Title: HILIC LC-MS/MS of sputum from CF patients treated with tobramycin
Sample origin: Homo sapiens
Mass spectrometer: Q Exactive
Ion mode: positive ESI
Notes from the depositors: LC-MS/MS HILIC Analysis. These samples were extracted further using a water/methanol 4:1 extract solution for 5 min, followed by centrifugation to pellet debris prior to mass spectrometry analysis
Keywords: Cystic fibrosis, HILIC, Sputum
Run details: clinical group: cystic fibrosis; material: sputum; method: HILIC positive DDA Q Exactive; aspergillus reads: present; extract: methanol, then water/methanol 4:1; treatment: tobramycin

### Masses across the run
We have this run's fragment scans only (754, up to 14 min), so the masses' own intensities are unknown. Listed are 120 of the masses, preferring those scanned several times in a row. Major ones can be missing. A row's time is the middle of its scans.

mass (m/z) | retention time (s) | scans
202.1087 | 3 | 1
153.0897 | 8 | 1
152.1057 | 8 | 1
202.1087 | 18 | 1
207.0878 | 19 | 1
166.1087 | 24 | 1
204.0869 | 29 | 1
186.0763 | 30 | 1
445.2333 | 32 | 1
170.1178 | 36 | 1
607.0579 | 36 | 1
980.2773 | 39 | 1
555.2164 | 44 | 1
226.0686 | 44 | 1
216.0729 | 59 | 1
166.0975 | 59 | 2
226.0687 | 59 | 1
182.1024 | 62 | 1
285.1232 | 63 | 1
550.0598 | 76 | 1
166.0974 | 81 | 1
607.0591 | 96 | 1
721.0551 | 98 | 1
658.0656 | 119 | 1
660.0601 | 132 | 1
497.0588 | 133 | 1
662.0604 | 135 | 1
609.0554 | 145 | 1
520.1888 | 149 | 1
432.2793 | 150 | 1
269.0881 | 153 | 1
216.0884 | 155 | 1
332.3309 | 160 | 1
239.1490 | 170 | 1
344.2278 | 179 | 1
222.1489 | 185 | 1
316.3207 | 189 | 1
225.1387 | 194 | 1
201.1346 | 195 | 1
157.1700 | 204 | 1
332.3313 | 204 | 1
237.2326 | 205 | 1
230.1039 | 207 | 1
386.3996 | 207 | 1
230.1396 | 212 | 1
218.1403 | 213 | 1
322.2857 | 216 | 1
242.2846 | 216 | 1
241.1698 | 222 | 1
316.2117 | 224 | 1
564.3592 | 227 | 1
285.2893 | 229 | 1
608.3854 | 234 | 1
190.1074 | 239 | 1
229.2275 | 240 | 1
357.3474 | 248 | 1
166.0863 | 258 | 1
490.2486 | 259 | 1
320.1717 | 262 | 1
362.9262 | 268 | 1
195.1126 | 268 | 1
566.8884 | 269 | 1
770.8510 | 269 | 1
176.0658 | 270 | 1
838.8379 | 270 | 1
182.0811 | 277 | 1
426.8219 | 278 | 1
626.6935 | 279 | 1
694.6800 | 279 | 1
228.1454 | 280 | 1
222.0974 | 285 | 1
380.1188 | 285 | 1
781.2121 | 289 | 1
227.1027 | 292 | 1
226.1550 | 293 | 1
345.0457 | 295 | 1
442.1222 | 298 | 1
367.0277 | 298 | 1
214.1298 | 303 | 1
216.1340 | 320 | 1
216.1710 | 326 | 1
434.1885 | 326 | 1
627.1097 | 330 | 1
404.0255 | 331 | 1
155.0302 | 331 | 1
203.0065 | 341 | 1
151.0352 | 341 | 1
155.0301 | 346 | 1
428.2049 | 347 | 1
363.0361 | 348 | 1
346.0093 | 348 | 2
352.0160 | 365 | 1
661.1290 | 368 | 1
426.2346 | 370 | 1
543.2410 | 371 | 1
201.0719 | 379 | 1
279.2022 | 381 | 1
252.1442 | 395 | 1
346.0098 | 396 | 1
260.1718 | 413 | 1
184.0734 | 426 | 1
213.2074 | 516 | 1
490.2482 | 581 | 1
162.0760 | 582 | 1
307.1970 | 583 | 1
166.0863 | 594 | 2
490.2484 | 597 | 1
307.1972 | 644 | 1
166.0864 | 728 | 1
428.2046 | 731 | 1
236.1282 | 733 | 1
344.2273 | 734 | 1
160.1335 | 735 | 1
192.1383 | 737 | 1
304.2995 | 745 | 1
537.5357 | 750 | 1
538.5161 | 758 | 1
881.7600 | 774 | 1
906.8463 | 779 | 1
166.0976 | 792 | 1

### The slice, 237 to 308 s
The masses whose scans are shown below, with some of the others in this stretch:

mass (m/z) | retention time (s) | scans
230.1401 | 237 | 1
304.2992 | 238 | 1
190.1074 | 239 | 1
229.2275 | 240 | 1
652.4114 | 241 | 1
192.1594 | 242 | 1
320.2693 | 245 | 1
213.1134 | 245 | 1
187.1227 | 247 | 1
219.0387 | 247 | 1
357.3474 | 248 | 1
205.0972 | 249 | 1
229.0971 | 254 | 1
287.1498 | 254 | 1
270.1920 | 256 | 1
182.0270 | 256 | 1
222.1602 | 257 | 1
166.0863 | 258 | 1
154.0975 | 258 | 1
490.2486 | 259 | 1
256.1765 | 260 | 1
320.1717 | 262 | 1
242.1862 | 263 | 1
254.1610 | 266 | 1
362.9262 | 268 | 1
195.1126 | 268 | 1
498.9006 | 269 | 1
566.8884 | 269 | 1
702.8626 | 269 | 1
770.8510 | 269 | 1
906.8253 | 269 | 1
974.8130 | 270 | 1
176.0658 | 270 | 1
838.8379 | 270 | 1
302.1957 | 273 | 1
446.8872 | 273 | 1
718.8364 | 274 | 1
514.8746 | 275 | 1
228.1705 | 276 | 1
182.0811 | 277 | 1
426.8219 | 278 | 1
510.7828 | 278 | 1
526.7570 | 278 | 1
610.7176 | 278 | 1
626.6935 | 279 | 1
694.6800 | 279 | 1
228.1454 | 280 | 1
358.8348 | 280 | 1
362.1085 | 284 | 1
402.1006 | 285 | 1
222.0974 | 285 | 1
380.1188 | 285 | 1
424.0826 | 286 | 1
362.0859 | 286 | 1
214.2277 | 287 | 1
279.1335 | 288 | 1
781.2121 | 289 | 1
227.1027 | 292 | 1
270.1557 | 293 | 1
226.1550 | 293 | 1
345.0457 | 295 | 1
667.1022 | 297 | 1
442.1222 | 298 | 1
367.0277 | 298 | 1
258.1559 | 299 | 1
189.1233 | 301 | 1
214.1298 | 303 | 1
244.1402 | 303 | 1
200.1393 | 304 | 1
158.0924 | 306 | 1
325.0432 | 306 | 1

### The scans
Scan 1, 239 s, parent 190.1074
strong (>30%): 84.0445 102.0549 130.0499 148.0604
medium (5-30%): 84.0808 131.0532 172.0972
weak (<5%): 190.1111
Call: Composition C8H16NO4+; not identified further.
Peak formulas, by exact mass:
m/z 172.0972 C8H14NO3+ (loss of H2O)
m/z 148.0604 C5H10NO4+ (loss of C3H6)
m/z 130.0499 C5H8NO3+ (loss of C3H8O)
m/z 102.0549 C4H8NO2+ (loss of C4H8O2)
m/z 84.0808 C5H10N+
m/z 84.0445 C4H6NO+

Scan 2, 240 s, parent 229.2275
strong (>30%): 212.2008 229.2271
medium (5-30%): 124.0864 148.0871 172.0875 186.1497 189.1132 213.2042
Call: Ion C13H29N2O+, likely [M+H]+ of C13H28N2O; structure open.

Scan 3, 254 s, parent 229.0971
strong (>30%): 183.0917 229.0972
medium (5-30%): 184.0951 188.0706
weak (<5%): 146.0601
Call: Ion formula probably C13H13N2O2+.
Peak formulas, by exact mass:
m/z 229.0972 C13H13N2O2+ (precursor)
m/z 188.0706 C11H10NO2+ (loss of C2H3N)
m/z 183.0917 C12H11N2+ (loss of CH2O2)
m/z 146.0601 C9H8NO+ (loss of C4H5NO)

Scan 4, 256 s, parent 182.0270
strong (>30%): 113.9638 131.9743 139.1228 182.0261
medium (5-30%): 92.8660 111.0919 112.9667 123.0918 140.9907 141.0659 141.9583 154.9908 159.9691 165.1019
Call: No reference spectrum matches. No confident formula. Precursor loses C5H8 to 113.9638.

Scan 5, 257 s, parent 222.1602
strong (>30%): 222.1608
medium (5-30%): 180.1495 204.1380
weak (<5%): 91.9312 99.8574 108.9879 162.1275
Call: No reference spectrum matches. No confident formula. Precursor loses C2H2O to 180.1495. Fragments with one fitting formula: 162.1275 C11H16N+.

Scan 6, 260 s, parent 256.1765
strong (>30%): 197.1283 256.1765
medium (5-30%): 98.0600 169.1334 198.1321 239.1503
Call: Ion C11H22N5O2+, likely [M+H]+ of C11H21N5O2; structure open.
Peak formulas, by exact mass:
m/z 256.1765 C11H22N5O2+ (precursor)
m/z 239.1503 C11H19N4O2+ (loss of NH3)
m/z 197.1283 C10H17N2O2+ (loss of CH5N3)
m/z 169.1334 C9H17N2O+ (loss of C2H5N3O)
m/z 98.0600 C5H8NO+
Chance of each structure for C11H21N5O2 [M+H]+:
CC(C)C1NC(=O)C(CCCNC(=N)N)NC1=O (in silico) (18%)
other (82%)

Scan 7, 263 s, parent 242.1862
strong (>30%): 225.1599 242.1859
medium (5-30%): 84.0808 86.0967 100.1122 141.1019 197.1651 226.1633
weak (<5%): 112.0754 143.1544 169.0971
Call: Ion C12H24N3O2+, likely [M+H]+ of C12H23N3O2; structure open.
Peak formulas, by exact mass:
m/z 242.1859 C12H24N3O2+ (precursor)
m/z 225.1599 C12H21N2O2+ (loss of NH3)
m/z 197.1651 C11H21N2O+ (loss of CH3NO)
m/z 169.0971 C8H13N2O2+ (loss of C4H11N)
m/z 143.1544 C8H19N2+ (loss of C4H5NO2)
m/z 141.1019 C7H13N2O+
m/z 112.0754 C6H10NO+
m/z 100.1122 C6H14N+
m/z 86.0967 C5H12N+
m/z 84.0808 C5H10N+
Chance of each structure for C12H23N3O2 [M+H]+:
3-(4-aminobutyl)-6-(2-methylpropyl)piperazine-2,5-dione, CC(C)CC1NC(=O)C(CCCCN)NC1=O (40%)
3-(4-aminobutyl)-6-[(2S)-butan-2-yl]piperazine-2,5-dione, CCC(C)C1NC(=O)C(CCCCN)NC1=O (in silico) (10%)
other (50%)

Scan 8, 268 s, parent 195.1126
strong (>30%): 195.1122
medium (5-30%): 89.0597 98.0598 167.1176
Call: Composition C10H15N2O2+; not identified further.
Peak formulas, by exact mass:
m/z 195.1122 C10H15N2O2+ (precursor)
m/z 167.1176 C9H15N2O+ (loss of CO)
m/z 98.0598 C5H8NO+ (loss of C5H7NO)

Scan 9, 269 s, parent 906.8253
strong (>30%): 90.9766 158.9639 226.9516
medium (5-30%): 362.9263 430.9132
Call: Reads as salt cluster ion. A better scan would help confirm this.

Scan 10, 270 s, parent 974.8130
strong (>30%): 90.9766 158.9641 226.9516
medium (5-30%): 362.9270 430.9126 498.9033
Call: Reads as salt cluster ion.

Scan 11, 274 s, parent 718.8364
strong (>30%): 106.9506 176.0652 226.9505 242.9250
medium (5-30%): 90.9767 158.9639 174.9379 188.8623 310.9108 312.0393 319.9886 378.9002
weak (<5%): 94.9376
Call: Probably not a sample metabolite as such: salt cluster ion, C10H10O20Na10K+. A better scan would help confirm this.

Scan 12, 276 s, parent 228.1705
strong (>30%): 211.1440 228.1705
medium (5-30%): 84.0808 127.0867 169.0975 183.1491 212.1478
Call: Ion C11H22N3O2+, likely [M+H]+ of C11H21N3O2; structure open.
Peak formulas, by exact mass:
m/z 228.1705 C11H22N3O2+ (precursor)
m/z 211.1440 C11H19N2O2+ (loss of NH3)
m/z 183.1491 C10H19N2O+ (loss of CH3NO)
m/z 169.0975 C8H13N2O2+ (loss of C3H9N)
m/z 127.0867 C6H11N2O+
m/z 84.0808 C5H10N+
Chance of each structure for C11H21N3O2 [M+H]+:
3-(4-aminobutyl)-6-propan-2-ylpiperazine-2,5-dione, CC(C)C1NC(=O)C(CCCCN)NC1=O (in silico) (18%)
other (82%)

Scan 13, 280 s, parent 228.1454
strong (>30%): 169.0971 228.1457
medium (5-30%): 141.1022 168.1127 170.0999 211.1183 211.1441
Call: Ion C9H18N5O2+, likely [M+H]+ of C9H17N5O2; structure open.
Peak formulas, by exact mass:
m/z 228.1457 C9H18N5O2+ (precursor)
m/z 211.1183 C9H15N4O2+ (loss of NH3)
m/z 169.0971 C8H13N2O2+ (loss of CH5N3)
m/z 168.1127 C8H14N3O+ (loss of CH4N2O)
m/z 141.1022 C7H13N2O+ (loss of C2H5N3O)
Chance of each structure for C9H17N5O2 [M+H]+:
CC1NC(=O)C(CCCNC(=N)N)NC1=O (in silico) (15%)
other (85%)

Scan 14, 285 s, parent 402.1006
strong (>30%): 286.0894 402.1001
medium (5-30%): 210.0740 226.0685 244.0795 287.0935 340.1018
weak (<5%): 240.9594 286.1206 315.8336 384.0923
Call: Ion C14H21NNaO11+, likely [M+Na]+ of C14H21NO11; structure open. Likely class: Organooxygen compounds.
Peak formulas, by exact mass:
m/z 402.1001 C14H21NNaO11+ (precursor)
m/z 286.0894 C10H17NNaO7+
m/z 244.0795 C8H15NNaO6+
m/z 226.0685 C8H13NNaO5+
m/z 210.0740 C8H13NNaO4+
Chance of each structure for C14H21NO11 [M+Na]+:
CC(=O)NC1C(O)OC(CO)C(O)C1OC1OC(C(=O)O)=CC(O)C1O (49%)
CC(=O)NC(C=O)C(OC1OC(C(=O)O)=CC(O)C1O)C(O)C(O)CO (17%)
CC(=O)NC1C(O)OC(CO)C(OC2OC(C(=O)O)=CC(O)C2O)C1O (10%)
CC(=O)NC(C=O)C(O)C(OC1OC(C(=O)O)=CC(O)C1O)C(O)CO (6%)
CC(=O)NC1C(O)OC(CO)C(OC2OC(OC=O)=CC(O)C2O)C1O (3%)
other (15%)

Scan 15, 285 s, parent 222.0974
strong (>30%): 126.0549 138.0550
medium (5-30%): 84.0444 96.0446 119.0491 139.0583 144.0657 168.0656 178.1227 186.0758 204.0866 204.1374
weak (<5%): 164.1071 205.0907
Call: C8H15NO6, seen as [M+H]+. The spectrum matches N-acetylglucosamine, C1(O)C(O)C(CO)OC(O)C1NC(C)=O (MSI level 2). The spectrum does not separate it from N-Acetyl-D-Mannosamine (CC(O)=NC(C=O)C(O)C(O)C(O)CO).
Peak formulas, by exact mass:
m/z 204.0866 C8H14NO5+ (loss of H2O)
m/z 186.0758 C8H12NO4+ (loss of 2 H2O)
m/z 168.0656 C8H10NO3+ (loss of 3 H2O)
m/z 144.0657 C6H10NO3+ (loss of C2H6O3)
m/z 138.0550 C7H8NO2+
m/z 126.0549 C6H8NO2+
m/z 96.0446 C5H6NO+
m/z 84.0444 C4H6NO+

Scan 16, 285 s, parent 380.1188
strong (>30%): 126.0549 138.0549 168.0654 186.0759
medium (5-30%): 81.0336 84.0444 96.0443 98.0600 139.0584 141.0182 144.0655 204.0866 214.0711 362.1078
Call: Appears at about the same time as scan 14, and the two masses fit one molecule, C14H21NO11, as [M+Na]+ there and [M+H]+ here. That would make the ion C14H22NO11+.
Peak formulas, by exact mass:
m/z 362.1078 C14H20NO10+ (loss of H2O)
m/z 204.0866 C8H14NO5+
m/z 186.0759 C8H12NO4+
m/z 168.0654 C8H10NO3+
m/z 144.0655 C6H10NO3+
m/z 138.0549 C7H8NO2+
m/z 126.0549 C6H8NO2+
m/z 98.0600 C5H8NO+
m/z 96.0443 C5H6NO+
m/z 84.0444 C4H6NO+

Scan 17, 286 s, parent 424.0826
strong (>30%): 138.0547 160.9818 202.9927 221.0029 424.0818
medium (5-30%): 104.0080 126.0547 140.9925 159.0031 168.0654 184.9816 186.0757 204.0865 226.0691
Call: Comes out with scan 14, and the two masses fit one molecule, C14H21NO11, as [M+Na]+ there and [M+2Na-H]+ here. From this scan alone: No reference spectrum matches. No confident formula. Precursor loses C8H13NO5 to 221.0029. Fragments with one fitting formula: 168.0654 C8H10NO3+, 138.0547 C7H8NO2+, 126.0547 C6H8NO2+.

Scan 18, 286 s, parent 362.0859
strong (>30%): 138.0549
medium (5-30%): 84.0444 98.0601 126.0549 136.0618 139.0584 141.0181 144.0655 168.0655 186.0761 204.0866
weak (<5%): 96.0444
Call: Ion C11H17N5O7P+, likely [M+H]+ of C11H16N5O7P; structure open. A better scan would help confirm this.
Peak formulas, by exact mass:
m/z 144.0655 C6H10NO3+
m/z 141.0181 C6H5O4+
m/z 136.0618 C5H6N5+
m/z 126.0549 C6H8NO2+
m/z 98.0601 C5H8NO+
m/z 96.0444 C5H6NO+
m/z 84.0444 C4H6NO+
Chance of each structure for C11H16N5O7P [M+H]+:
COP(=O)(O)OCC1OC(n2cnc3c(N)ncnc32)C(O)C1O (15%)
other (85%)

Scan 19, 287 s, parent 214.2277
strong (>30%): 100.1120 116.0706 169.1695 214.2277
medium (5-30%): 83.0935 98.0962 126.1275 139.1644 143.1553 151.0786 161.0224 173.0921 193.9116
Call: Composition C12H28N3+; not identified further. Another ion of the same compound would help confirm this.
Peak formulas, by exact mass:
m/z 214.2277 C12H28N3+ (precursor)
m/z 169.1695 C10H21N2+ (loss of C2H7N)
m/z 143.1553 C8H19N2+ (loss of C4H9N)
m/z 126.1275 C8H16N+ (loss of C4H12N2)
m/z 100.1120 C6H14N+
m/z 98.0962 C6H12N+

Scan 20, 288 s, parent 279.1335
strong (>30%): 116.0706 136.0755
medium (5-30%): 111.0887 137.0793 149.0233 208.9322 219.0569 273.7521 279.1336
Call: [M+H]+ of C14H18N2O4; probably tyrosyl-proline, NC(Cc1ccc(O)cc1)C(=O)N1CCCC1C(=O)O or a near isomer. Likely class: Carboxylic acids and derivatives.
Peak formulas, by exact mass:
m/z 279.1336 C14H19N2O4+ (precursor)
m/z 149.0233 C8H5O3+
m/z 136.0755 C8H10NO+
m/z 116.0706 C5H10NO2+

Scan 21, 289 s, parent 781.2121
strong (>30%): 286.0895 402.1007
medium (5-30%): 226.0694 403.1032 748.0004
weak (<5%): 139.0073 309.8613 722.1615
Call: Comes out with scan 14, and the two masses fit one molecule, C14H21NO11, as [M+Na]+ there and [2M+Na]+ here. That would make the ion C28H42N2NaO22+.
Peak formulas, by exact mass:
m/z 402.1007 C14H21NNaO11+
m/z 286.0895 C10H17NNaO7+
m/z 226.0694 C8H13NNaO5+

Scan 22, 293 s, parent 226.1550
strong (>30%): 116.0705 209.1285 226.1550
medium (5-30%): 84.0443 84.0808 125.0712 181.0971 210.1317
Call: Composition C11H20N3O2+; not identified further.
Peak formulas, by exact mass:
m/z 226.1550 C11H20N3O2+ (precursor)
m/z 209.1285 C11H17N2O2+ (loss of NH3)
m/z 181.0971 C9H13N2O2+ (loss of C2H7N)
m/z 125.0712 C6H9N2O+
m/z 116.0705 C5H10NO2+
m/z 84.0808 C5H10N+
m/z 84.0443 C4H6NO+

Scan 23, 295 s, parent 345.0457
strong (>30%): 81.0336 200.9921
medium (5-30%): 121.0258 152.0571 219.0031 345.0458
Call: C10H15N2O8P, seen as [M+Na]+. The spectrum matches Thymidine 5'-monophosphate, Cc1cn(C2CC(O)C(COP(=O)(O)O)O2)c(=O)[nH]c1=O (MSI level 2). Class: Pyrimidine nucleotides.
Peak formulas, by exact mass:
m/z 345.0458 C10H15N2NaO8P+ (precursor)
m/z 200.9921 C5H7NaO5P+
m/z 121.0258 C5H6NaO2+
m/z 81.0336 C5H5O+

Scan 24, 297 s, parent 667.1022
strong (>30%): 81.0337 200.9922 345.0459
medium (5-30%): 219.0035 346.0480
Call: Comes out with scan 23, and together they fit one molecule, C10H15N2O8P, as [M+Na]+ there and [2M+Na]+ here. The ion is then C20H30N4NaO16P2+.
Peak formulas, by exact mass:
m/z 200.9922 C5H7NaO5P+
m/z 81.0337 C5H5O+

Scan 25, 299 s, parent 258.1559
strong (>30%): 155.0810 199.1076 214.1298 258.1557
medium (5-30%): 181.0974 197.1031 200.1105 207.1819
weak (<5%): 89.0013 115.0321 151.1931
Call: Ion C10H20N5O3+, likely [M+H]+ of C10H19N5O3; structure open.
Peak formulas, by exact mass:
m/z 258.1557 C10H20N5O3+ (precursor)
m/z 214.1298 C8H16N5O2+ (loss of C2H4O)
m/z 199.1076 C9H15N2O3+ (loss of CH5N3)
m/z 197.1031 C8H13N4O2+ (loss of C2H7NO)
m/z 181.0974 C9H13N2O2+ (loss of CH7N3O)
m/z 155.0810 C7H11N2O2+
Chance of each structure for C10H19N5O3 [M+H]+:
CC(O)C1NC(=O)C(CCCNC(=N)N)NC1=O (in silico) (13%)
other (87%)

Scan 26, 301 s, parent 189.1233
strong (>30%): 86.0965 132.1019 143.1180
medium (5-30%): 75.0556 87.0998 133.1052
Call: Ion C8H17N2O3+, likely [M+H]+ of C8H16N2O3; structure open. Likely class: Carboxylic acids and derivatives.
Peak formulas, by exact mass:
m/z 143.1180 C7H15N2O+ (loss of CH2O2)
m/z 132.1019 C6H14NO2+ (loss of C2H3NO)
m/z 86.0965 C5H12N+
m/z 75.0556 C2H7N2O+
Chance of each structure for C8H16N2O3 [M+H]+:
Gly-Ile, CCC(C)C(NC(=O)CN)C(=O)O (15%)
Gly-Leu, CC(C)CC(NC(=O)CN)C(=O)O (12%)
other (73%)

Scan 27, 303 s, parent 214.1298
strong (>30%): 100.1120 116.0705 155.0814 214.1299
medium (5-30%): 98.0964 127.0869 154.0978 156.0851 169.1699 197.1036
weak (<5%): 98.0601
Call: Composition C8H16N5O2+; not identified further.
Peak formulas, by exact mass:
m/z 214.1299 C8H16N5O2+ (precursor)
m/z 197.1036 C8H13N4O2+ (loss of NH3)
m/z 155.0814 C7H11N2O2+ (loss of CH5N3)
m/z 154.0978 C7H12N3O+ (loss of CH4N2O)
m/z 127.0869 C6H11N2O+ (loss of C2H5N3O)
m/z 116.0705 C5H10NO2+ (loss of C3H6N4)
m/z 100.1120 C6H14N+
m/z 98.0964 C6H12N+
m/z 98.0601 C5H8NO+

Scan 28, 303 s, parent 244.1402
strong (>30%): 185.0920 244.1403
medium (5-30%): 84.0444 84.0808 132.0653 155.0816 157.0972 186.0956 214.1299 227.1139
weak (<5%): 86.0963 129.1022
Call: Ion C9H18N5O3+, likely [M+H]+ of C9H17N5O3; structure open. Likely class: Carboxylic acids and derivatives.
Peak formulas, by exact mass:
m/z 244.1403 C9H18N5O3+ (precursor)
m/z 227.1139 C9H15N4O3+ (loss of NH3)
m/z 214.1299 C8H16N5O2+ (loss of CH2O)
m/z 185.0920 C8H13N2O3+ (loss of CH5N3)
m/z 157.0972 C7H13N2O2+ (loss of C2H5N3O)
m/z 155.0816 C7H11N2O2+ (loss of C2H7N3O)
m/z 132.0653 C5H10NO3+
m/z 129.1022 C6H13N2O+
m/z 86.0963 C5H12N+
m/z 84.0808 C5H10N+
m/z 84.0444 C4H6NO+
Chance of each structure for C9H17N5O3 [M+H]+:
N=C(N)NCCCC1NC(=O)C(CO)NC1=O (in silico) (11%)
other (89%)

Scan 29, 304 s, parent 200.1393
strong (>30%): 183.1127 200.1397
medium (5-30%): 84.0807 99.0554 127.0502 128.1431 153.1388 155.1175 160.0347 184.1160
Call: Composition C9H18N3O2+; not identified further.
Peak formulas, by exact mass:
m/z 200.1397 C9H18N3O2+ (precursor)
m/z 183.1127 C9H15N2O2+ (loss of NH3)
m/z 155.1175 C8H15N2O+ (loss of CH3NO)
m/z 128.1431 C8H18N+ (loss of CN2O2)
m/z 127.0502 C5H7N2O2+ (loss of C4H11N)
m/z 99.0554 C4H7N2O+
m/z 84.0807 C5H10N+
Chance of each structure for C9H17N3O2 [M+H]+:
3-(4-aminobutyl)-6-methylpiperazine-2,5-dione, CC1NC(=O)C(CCCCN)NC1=O (42%)
other (58%)

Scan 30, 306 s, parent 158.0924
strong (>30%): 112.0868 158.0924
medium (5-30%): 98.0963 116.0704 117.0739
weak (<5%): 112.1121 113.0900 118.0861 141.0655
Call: Ion C6H12N3O2+, likely [M+H]+ of C6H11N3O2; structure open. Likely class: Carboxylic acids and derivatives.
Peak formulas, by exact mass:
m/z 158.0924 C6H12N3O2+ (precursor)
m/z 141.0655 C6H9N2O2+ (loss of NH3)
m/z 118.0861 C5H12NO2+ (loss of CN2)
m/z 116.0704 C5H10NO2+ (loss of CH2N2)
m/z 112.0868 C5H10N3+ (loss of CH2O2)
Chance of each structure for C6H11N3O2 [M+H]+:
NC1=NCCCC(C(=O)O)N1 (6%)
2-amino-5-(cyanoamino)pentanoic acid, N#CNCCCC(N)C(=O)O (4%)
other (90%)

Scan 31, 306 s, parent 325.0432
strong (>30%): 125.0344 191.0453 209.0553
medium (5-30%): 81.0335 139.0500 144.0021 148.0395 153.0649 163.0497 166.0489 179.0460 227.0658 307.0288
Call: Ion formula probably C9H14N2O9P+.

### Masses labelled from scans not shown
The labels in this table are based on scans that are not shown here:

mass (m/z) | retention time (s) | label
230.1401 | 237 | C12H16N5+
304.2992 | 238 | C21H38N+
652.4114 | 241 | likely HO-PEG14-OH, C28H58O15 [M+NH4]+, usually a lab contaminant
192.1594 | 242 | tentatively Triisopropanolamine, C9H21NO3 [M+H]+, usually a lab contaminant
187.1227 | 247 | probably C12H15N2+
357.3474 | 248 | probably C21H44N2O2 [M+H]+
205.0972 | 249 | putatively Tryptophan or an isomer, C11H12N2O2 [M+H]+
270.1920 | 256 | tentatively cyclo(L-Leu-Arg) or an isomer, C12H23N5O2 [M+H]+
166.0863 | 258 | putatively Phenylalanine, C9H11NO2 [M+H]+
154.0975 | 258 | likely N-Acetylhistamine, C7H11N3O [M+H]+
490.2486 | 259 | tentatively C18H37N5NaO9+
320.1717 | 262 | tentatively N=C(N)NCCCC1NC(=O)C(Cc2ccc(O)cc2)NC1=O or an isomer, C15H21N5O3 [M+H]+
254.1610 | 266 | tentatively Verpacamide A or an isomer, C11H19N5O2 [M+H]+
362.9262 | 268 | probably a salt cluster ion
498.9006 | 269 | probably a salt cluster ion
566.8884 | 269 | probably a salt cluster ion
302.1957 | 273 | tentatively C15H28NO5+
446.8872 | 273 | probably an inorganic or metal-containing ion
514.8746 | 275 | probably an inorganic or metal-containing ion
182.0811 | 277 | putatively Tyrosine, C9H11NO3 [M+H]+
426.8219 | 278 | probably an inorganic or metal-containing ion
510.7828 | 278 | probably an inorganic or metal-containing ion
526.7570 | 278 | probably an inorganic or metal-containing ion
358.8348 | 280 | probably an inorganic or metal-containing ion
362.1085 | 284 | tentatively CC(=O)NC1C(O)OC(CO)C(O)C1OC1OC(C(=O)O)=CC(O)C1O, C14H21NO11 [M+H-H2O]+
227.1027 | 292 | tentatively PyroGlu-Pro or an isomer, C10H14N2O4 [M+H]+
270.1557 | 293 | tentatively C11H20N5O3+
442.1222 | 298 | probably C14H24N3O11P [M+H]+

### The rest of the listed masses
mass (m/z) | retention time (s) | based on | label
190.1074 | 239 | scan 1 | C8H16NO4+
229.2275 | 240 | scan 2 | probably C13H28N2O [M+H]+
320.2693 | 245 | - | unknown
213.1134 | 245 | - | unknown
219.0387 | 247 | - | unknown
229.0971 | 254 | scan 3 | tentatively C13H13N2O2+
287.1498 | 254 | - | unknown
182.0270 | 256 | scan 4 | unknown
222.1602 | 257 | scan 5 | unknown
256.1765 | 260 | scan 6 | probably C11H21N5O2 [M+H]+
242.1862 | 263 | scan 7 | probably C12H23N3O2 [M+H]+
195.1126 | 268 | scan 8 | C10H15N2O2+
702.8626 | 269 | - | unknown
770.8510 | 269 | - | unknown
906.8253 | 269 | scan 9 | probably a salt cluster ion
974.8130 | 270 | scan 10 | probably a salt cluster ion
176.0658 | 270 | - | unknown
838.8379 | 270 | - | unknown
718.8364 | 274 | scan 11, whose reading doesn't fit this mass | unknown
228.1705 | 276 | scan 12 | probably C11H21N3O2 [M+H]+
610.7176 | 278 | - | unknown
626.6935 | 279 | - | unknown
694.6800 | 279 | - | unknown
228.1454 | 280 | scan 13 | probably C9H17N5O2 [M+H]+
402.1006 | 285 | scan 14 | probably C14H21NO11 [M+Na]+
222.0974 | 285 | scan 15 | putatively N-acetylglucosamine or an isomer, C8H15NO6 [M+H]+
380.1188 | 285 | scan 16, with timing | probably [M+H]+ of the molecule that gives 362.1085 (C14H21NO11)
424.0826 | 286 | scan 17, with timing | probably [M+2Na-H]+ of the molecule that gives 362.1085 (C14H21NO11)
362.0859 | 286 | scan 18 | probably C11H16N5O7P [M+H]+
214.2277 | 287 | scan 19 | probably C12H28N3+
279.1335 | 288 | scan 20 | likely tyrosyl-proline or an isomer, C14H18N2O4 [M+H]+
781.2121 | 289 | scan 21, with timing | probably [2M+Na]+ of the molecule that gives 362.1085 (C14H21NO11)
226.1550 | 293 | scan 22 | C11H20N3O2+
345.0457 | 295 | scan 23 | putatively Thymidine 5'-monophosphate, C10H15N2O8P [M+Na]+
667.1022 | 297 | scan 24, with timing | probably [2M+Na]+ of the molecule that gives 345.0457 (putatively Thymidine 5'-monophosphate)
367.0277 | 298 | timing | probably [M+2Na-H]+ of the molecule that gives 345.0457 (putatively Thymidine 5'-monophosphate)
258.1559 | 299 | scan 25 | probably C10H19N5O3 [M+H]+
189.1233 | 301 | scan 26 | probably C8H16N2O3 [M+H]+
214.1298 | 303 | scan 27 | C8H16N5O2+
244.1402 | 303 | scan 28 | probably C9H17N5O3 [M+H]+
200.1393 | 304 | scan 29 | C9H18N3O2+
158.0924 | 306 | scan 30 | probably C6H11N3O2 [M+H]+
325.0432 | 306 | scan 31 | tentatively C9H14N2O9P+

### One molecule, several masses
- At 284 s, 4 masses probably come from one molecule, tentatively CC(=O)NC1C(O)OC(CO)C(O)C1OC1OC(C(=O)O)=CC(O)C1O (C14H21NO11): 362.1085 [M+H-H2O]+, 380.1188 [M+H]+, 424.0826 [M+2Na-H]+ and 781.2121 [2M+Na]+.
- At 295 s, 3 masses probably come from one molecule, putatively Thymidine 5'-monophosphate (C10H15N2O8P): 345.0457 [M+Na]+, 367.0277 [M+2Na-H]+ and 667.1022 [2M+Na]+.